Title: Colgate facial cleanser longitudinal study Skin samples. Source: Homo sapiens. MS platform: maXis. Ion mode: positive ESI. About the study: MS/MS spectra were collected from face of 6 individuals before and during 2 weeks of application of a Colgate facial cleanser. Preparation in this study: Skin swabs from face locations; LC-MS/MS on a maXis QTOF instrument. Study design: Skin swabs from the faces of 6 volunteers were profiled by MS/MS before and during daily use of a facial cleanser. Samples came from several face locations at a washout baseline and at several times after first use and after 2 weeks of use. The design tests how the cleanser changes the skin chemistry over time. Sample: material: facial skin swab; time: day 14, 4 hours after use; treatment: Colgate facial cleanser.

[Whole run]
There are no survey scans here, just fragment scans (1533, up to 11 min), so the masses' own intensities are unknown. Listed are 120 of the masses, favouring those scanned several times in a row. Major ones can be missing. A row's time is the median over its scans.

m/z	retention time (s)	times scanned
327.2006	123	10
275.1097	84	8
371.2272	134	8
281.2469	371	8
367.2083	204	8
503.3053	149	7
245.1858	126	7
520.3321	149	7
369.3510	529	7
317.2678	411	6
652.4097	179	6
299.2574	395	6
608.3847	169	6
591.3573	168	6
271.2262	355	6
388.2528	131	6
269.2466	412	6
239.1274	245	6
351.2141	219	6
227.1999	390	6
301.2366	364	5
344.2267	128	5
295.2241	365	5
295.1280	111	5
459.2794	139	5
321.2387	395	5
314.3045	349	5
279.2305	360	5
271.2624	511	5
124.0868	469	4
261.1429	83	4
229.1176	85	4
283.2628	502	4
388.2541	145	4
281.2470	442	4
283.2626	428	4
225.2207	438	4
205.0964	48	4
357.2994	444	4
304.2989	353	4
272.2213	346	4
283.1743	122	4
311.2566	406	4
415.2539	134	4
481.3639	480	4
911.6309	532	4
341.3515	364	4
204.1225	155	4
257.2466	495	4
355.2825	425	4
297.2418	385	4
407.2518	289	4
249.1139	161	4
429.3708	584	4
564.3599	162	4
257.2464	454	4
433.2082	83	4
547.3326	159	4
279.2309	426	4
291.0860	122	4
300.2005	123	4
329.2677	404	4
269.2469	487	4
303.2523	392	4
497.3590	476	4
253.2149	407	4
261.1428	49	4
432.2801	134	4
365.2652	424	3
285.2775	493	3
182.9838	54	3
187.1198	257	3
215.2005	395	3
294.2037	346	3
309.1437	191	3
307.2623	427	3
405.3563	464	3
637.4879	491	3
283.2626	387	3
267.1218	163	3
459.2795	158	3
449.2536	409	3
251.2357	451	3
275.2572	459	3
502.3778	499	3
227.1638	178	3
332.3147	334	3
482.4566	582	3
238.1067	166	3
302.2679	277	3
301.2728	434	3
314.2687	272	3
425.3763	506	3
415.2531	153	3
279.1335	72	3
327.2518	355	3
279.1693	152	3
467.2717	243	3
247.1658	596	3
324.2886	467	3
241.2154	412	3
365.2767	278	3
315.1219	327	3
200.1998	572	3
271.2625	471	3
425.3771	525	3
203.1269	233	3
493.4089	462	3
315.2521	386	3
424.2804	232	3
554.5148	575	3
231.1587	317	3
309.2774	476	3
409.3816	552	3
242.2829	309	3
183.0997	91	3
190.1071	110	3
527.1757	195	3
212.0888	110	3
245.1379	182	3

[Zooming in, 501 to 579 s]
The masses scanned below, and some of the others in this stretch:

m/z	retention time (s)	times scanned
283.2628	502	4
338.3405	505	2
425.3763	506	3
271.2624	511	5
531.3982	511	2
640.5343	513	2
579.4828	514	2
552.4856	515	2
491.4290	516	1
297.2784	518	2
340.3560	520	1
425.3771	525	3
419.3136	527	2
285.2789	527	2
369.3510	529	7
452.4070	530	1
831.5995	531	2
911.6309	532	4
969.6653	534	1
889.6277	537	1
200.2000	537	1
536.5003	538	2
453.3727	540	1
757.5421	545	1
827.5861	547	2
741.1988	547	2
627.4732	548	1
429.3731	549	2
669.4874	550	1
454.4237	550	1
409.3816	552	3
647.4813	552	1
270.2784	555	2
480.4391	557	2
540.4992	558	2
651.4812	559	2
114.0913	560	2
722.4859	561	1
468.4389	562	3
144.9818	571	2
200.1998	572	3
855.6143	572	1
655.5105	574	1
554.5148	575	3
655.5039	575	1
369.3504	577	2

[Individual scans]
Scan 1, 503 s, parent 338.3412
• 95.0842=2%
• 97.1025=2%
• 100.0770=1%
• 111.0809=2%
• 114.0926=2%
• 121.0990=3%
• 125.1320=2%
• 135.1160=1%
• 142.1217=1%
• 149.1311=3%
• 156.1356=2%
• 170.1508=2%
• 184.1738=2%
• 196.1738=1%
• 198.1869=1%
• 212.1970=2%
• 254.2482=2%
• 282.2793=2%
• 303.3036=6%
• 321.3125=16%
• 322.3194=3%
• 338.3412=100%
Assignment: Peaks explained: 321.3125 C22H41O+, 303.3036 C22H39+, 149.1311 C11H17+. C22H44NO+; most likely C22H43NO as [M+H]+. No structure assigned. Confidence 0.96.

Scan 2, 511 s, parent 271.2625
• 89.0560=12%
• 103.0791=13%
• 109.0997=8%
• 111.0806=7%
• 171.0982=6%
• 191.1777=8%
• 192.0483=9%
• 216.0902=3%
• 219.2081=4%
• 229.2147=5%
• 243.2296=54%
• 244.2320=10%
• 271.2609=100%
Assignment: Peaks explained: 243.2296 C15H31O2+, 229.2147 C14H29O2+, 191.1777 C14H23+, 111.0806 C7H11O+, 109.0997 C8H13+. C17H35O2+; most likely C17H34O2 as [M+H]+. No structure assigned. Confidence 0.94. Likely class: Fatty Acyls.
Structure candidates for C17H34O2 [M+H]+, most likely first:
Ethyl pentadecanoate, CCCCCCCCCCCCCCC(=O)OCC: 0.46
something else: 0.54

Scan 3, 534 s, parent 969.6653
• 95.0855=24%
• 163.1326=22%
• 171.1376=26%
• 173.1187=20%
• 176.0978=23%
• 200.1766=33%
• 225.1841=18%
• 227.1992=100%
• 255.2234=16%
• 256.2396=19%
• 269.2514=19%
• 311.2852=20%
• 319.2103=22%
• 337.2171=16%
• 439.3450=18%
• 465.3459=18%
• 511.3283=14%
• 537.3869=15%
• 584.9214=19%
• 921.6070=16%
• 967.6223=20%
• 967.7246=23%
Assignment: Fragments with one fitting formula: 163.1326 C8H19O3+, 95.0855 C7H11+. Formula: undetermined. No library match.

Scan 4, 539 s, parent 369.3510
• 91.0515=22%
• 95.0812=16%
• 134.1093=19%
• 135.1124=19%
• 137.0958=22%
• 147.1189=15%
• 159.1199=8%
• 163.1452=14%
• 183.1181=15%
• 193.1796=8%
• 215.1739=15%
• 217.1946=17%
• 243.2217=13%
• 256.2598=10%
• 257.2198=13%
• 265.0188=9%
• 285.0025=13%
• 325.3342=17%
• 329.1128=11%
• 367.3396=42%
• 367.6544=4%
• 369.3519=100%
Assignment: Ion formula probably C27H45+. This scan alone may not settle the call.

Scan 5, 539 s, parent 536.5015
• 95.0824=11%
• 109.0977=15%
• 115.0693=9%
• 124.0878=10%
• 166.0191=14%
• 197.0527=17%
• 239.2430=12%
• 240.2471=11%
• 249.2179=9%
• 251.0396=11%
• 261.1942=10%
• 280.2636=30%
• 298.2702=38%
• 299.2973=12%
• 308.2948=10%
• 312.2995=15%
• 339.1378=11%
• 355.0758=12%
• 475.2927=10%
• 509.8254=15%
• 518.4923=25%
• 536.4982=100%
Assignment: Losses from the precursor: H2O to 518.4923. Fragment formulas: 518.4923 C34H64NO2+, 308.2948 C20H38NO+, 280.2636 C18H34NO+. Ion formula probably C34H66NO3+.

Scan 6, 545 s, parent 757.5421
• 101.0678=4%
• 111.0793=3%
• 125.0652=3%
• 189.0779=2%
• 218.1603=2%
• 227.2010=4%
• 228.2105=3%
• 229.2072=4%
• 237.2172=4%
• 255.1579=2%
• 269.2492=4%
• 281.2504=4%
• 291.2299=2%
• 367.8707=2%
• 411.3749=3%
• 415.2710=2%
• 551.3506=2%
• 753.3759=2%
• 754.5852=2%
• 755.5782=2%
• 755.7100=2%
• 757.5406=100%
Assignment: Ion formula probably C40H78NaO11+. Another ion of the same compound would help confirm this.

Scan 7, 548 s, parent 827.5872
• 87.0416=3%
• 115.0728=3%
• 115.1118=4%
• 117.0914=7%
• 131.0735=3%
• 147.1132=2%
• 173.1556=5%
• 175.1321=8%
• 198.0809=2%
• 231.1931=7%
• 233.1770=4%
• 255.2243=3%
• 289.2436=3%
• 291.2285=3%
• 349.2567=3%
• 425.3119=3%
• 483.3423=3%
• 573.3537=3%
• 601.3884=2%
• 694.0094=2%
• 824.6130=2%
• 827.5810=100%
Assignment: Fragments with one fitting formula: 117.0914 C6H13O2+. Formula: undetermined. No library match.

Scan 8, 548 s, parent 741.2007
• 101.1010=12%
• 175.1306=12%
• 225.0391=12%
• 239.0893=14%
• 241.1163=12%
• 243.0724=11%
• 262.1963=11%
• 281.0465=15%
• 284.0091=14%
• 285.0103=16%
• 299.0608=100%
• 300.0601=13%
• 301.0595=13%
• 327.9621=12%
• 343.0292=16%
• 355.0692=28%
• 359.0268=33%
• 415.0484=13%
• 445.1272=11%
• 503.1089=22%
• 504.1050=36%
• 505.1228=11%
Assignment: Likely siloxane background ion. This scan alone may not settle the call. Confidence 0.93.

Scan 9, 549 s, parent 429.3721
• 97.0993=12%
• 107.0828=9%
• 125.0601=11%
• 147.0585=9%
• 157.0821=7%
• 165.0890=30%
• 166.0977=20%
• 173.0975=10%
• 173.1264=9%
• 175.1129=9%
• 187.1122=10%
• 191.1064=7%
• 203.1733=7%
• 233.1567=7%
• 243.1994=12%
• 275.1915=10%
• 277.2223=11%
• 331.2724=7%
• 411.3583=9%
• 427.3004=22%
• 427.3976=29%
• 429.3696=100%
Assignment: Assigned product ions: 411.3583 C29H47O+, 191.1064 C12H15O2+, 187.1122 C13H15O+, 125.0601 C7H9O2+. Ion formula probably C29H49O2+.

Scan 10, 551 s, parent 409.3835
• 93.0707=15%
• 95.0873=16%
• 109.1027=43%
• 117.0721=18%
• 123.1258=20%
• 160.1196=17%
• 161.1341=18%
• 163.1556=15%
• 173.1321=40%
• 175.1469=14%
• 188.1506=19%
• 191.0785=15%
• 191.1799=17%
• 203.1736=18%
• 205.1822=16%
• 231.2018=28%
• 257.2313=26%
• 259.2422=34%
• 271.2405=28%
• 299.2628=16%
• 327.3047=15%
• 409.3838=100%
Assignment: Composition C30H49+; not identified further. This scan alone may not settle the call. Some main peaks are unassigned, so the spectrum may be mixed.

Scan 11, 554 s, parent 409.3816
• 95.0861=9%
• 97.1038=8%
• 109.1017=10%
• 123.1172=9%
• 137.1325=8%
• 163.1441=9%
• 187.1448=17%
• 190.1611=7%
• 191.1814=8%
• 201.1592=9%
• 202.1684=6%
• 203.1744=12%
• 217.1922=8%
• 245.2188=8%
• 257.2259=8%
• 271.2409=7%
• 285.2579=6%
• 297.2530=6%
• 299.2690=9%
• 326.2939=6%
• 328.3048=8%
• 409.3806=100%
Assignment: Assigned ions: 109.1017 C8H13+, 95.0861 C7H11+. Ion formula probably C30H49+.

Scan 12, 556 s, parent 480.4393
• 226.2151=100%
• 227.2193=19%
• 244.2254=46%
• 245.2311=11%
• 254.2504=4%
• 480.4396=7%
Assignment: Assigned ions: 244.2254 C14H30NO2+, 226.2151 C14H28NO+. Composition C30H58NO3+; not identified further. Confidence 0.98.

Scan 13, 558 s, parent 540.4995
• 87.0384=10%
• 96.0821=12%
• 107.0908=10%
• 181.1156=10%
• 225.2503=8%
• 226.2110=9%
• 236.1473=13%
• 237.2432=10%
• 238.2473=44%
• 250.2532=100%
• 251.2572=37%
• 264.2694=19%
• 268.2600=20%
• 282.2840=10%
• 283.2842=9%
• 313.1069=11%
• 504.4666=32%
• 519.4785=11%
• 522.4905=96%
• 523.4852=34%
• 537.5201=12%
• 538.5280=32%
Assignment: Losses from the precursor: H2O to 522.4905. Fragment formulas: 522.4905 C33H64NO3+, 264.2694 C18H34N+, 250.2532 C17H32N+. Composition C33H66NO4+; not identified further. Some main peaks are unassigned, so the spectrum may be mixed.

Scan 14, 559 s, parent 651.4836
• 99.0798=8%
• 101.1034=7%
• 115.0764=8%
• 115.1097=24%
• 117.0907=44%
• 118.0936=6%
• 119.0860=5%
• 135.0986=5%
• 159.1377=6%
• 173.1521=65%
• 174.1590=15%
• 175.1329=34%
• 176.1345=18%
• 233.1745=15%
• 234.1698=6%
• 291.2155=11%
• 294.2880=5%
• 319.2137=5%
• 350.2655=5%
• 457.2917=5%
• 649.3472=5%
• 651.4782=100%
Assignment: Fragments with one fitting formula: 174.1590 C8H20N3O+, 119.0860 C9H11+. Formula: undetermined. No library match.

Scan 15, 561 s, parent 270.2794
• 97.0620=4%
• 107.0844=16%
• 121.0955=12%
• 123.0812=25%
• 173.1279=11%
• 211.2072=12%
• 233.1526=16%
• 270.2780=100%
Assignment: Losses from the precursor: C3H9N to 211.2072. Ion formula probably C17H36NO+.

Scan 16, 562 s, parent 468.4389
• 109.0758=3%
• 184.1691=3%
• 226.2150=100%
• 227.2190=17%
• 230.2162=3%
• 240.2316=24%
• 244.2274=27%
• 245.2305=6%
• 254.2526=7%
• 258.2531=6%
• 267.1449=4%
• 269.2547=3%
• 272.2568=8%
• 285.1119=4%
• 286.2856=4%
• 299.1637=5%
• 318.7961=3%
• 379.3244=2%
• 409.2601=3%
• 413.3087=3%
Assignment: Ion formula probably C29H58NO3+. This scan alone may not settle the call. Confidence 0.88.

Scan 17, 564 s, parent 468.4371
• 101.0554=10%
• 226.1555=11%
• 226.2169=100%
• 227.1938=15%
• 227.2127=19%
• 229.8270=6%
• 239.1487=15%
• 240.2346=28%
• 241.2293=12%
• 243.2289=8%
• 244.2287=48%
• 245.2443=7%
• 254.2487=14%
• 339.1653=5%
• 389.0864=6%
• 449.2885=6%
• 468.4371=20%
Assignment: Ion formula probably C29H58NO3+. This scan alone may not settle the call.

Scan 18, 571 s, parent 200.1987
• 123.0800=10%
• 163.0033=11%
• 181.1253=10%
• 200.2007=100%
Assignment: Ion formula probably C12H26NO+. This scan alone may not settle the call.

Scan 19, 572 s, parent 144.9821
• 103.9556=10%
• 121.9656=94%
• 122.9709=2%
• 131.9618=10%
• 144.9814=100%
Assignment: Ion formula probably C5H2N2NaS+. This scan alone may not settle the call. Some main peaks are unassigned, so the spectrum may be mixed.

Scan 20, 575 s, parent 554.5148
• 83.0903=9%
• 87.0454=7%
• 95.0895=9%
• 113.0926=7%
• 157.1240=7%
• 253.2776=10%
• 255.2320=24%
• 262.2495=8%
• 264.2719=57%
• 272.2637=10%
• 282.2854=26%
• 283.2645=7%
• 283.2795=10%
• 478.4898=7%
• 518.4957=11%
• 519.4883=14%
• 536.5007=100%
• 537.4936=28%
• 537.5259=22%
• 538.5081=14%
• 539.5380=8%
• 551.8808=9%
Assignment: Losses from the precursor: 2 H2O to 518.4957. Fragments: 536.5007 C34H66NO3+, 518.4957 C34H64NO2+, 283.2645 C18H35O2+, 255.2320 C16H31O2+. C34H68NO4+; most likely C34H67NO4 as [M+H]+. No structure assigned.

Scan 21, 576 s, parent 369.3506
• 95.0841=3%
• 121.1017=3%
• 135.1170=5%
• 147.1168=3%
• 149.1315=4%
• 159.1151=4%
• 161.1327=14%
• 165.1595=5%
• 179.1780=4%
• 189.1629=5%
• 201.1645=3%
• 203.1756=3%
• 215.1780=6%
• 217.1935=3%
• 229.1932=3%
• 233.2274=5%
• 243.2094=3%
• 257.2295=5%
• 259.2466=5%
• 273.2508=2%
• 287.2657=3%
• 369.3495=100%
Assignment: Fragments: 215.1780 C16H23+, 161.1327 C12H17+, 135.1170 C10H15+. Composition C27H45+; not identified further. Confidence 0.98.

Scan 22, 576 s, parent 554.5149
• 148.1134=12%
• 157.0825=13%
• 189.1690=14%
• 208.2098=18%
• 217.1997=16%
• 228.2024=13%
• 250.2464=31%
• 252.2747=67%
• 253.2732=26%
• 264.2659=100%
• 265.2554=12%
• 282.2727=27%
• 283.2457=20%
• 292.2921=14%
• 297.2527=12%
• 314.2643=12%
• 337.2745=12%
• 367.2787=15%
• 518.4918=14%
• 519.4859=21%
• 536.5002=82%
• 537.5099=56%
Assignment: Losses from the precursor: 2 H2O to 518.4918. Likely the lipid Cer 34:1;O3 (C34H67NO4, [M+H]+).

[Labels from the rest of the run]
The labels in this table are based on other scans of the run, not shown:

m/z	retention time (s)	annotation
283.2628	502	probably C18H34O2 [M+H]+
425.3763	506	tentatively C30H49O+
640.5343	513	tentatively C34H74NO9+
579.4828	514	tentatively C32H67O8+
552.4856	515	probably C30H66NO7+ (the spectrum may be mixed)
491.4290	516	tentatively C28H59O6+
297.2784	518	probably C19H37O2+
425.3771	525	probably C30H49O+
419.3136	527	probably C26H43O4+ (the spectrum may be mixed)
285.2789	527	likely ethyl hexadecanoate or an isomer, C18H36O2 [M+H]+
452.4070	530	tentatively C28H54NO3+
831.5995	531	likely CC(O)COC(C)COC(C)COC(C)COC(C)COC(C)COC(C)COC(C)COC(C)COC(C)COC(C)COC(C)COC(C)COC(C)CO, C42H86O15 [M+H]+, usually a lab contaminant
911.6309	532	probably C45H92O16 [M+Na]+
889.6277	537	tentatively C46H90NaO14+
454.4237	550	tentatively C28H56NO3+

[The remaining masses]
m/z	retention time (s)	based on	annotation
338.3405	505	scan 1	probably C22H43NO [M+H]+
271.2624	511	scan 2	probably C17H34O2 [M+H]+
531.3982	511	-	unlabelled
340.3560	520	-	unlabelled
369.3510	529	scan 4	tentatively C27H45+
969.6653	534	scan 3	unlabelled
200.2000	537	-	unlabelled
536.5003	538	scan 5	tentatively C34H66NO3+
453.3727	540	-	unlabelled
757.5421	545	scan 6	tentatively C40H78NaO11+
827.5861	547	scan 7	unlabelled
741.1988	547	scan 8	probably a siloxane background ion
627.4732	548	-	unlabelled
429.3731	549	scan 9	tentatively C29H49O2+
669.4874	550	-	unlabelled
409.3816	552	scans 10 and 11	probably C30H49+ (the spectrum may be mixed)
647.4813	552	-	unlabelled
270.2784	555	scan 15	tentatively C17H36NO+
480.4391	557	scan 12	C30H58NO3+
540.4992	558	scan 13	probably C33H66NO4+ (the spectrum may be mixed)
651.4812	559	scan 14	unlabelled
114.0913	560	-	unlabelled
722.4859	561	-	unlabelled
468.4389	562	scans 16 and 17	tentatively C29H58NO3+
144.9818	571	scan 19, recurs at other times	tentatively C5H2N2NaS+ (the spectrum may be mixed) (perhaps background, or a peak's tail)
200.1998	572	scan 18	tentatively C12H26NO+
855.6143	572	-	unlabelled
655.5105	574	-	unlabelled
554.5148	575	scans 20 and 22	likely Cer 34:1;O3, C34H67NO4 [M+H]+
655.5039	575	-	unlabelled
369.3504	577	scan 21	C27H45+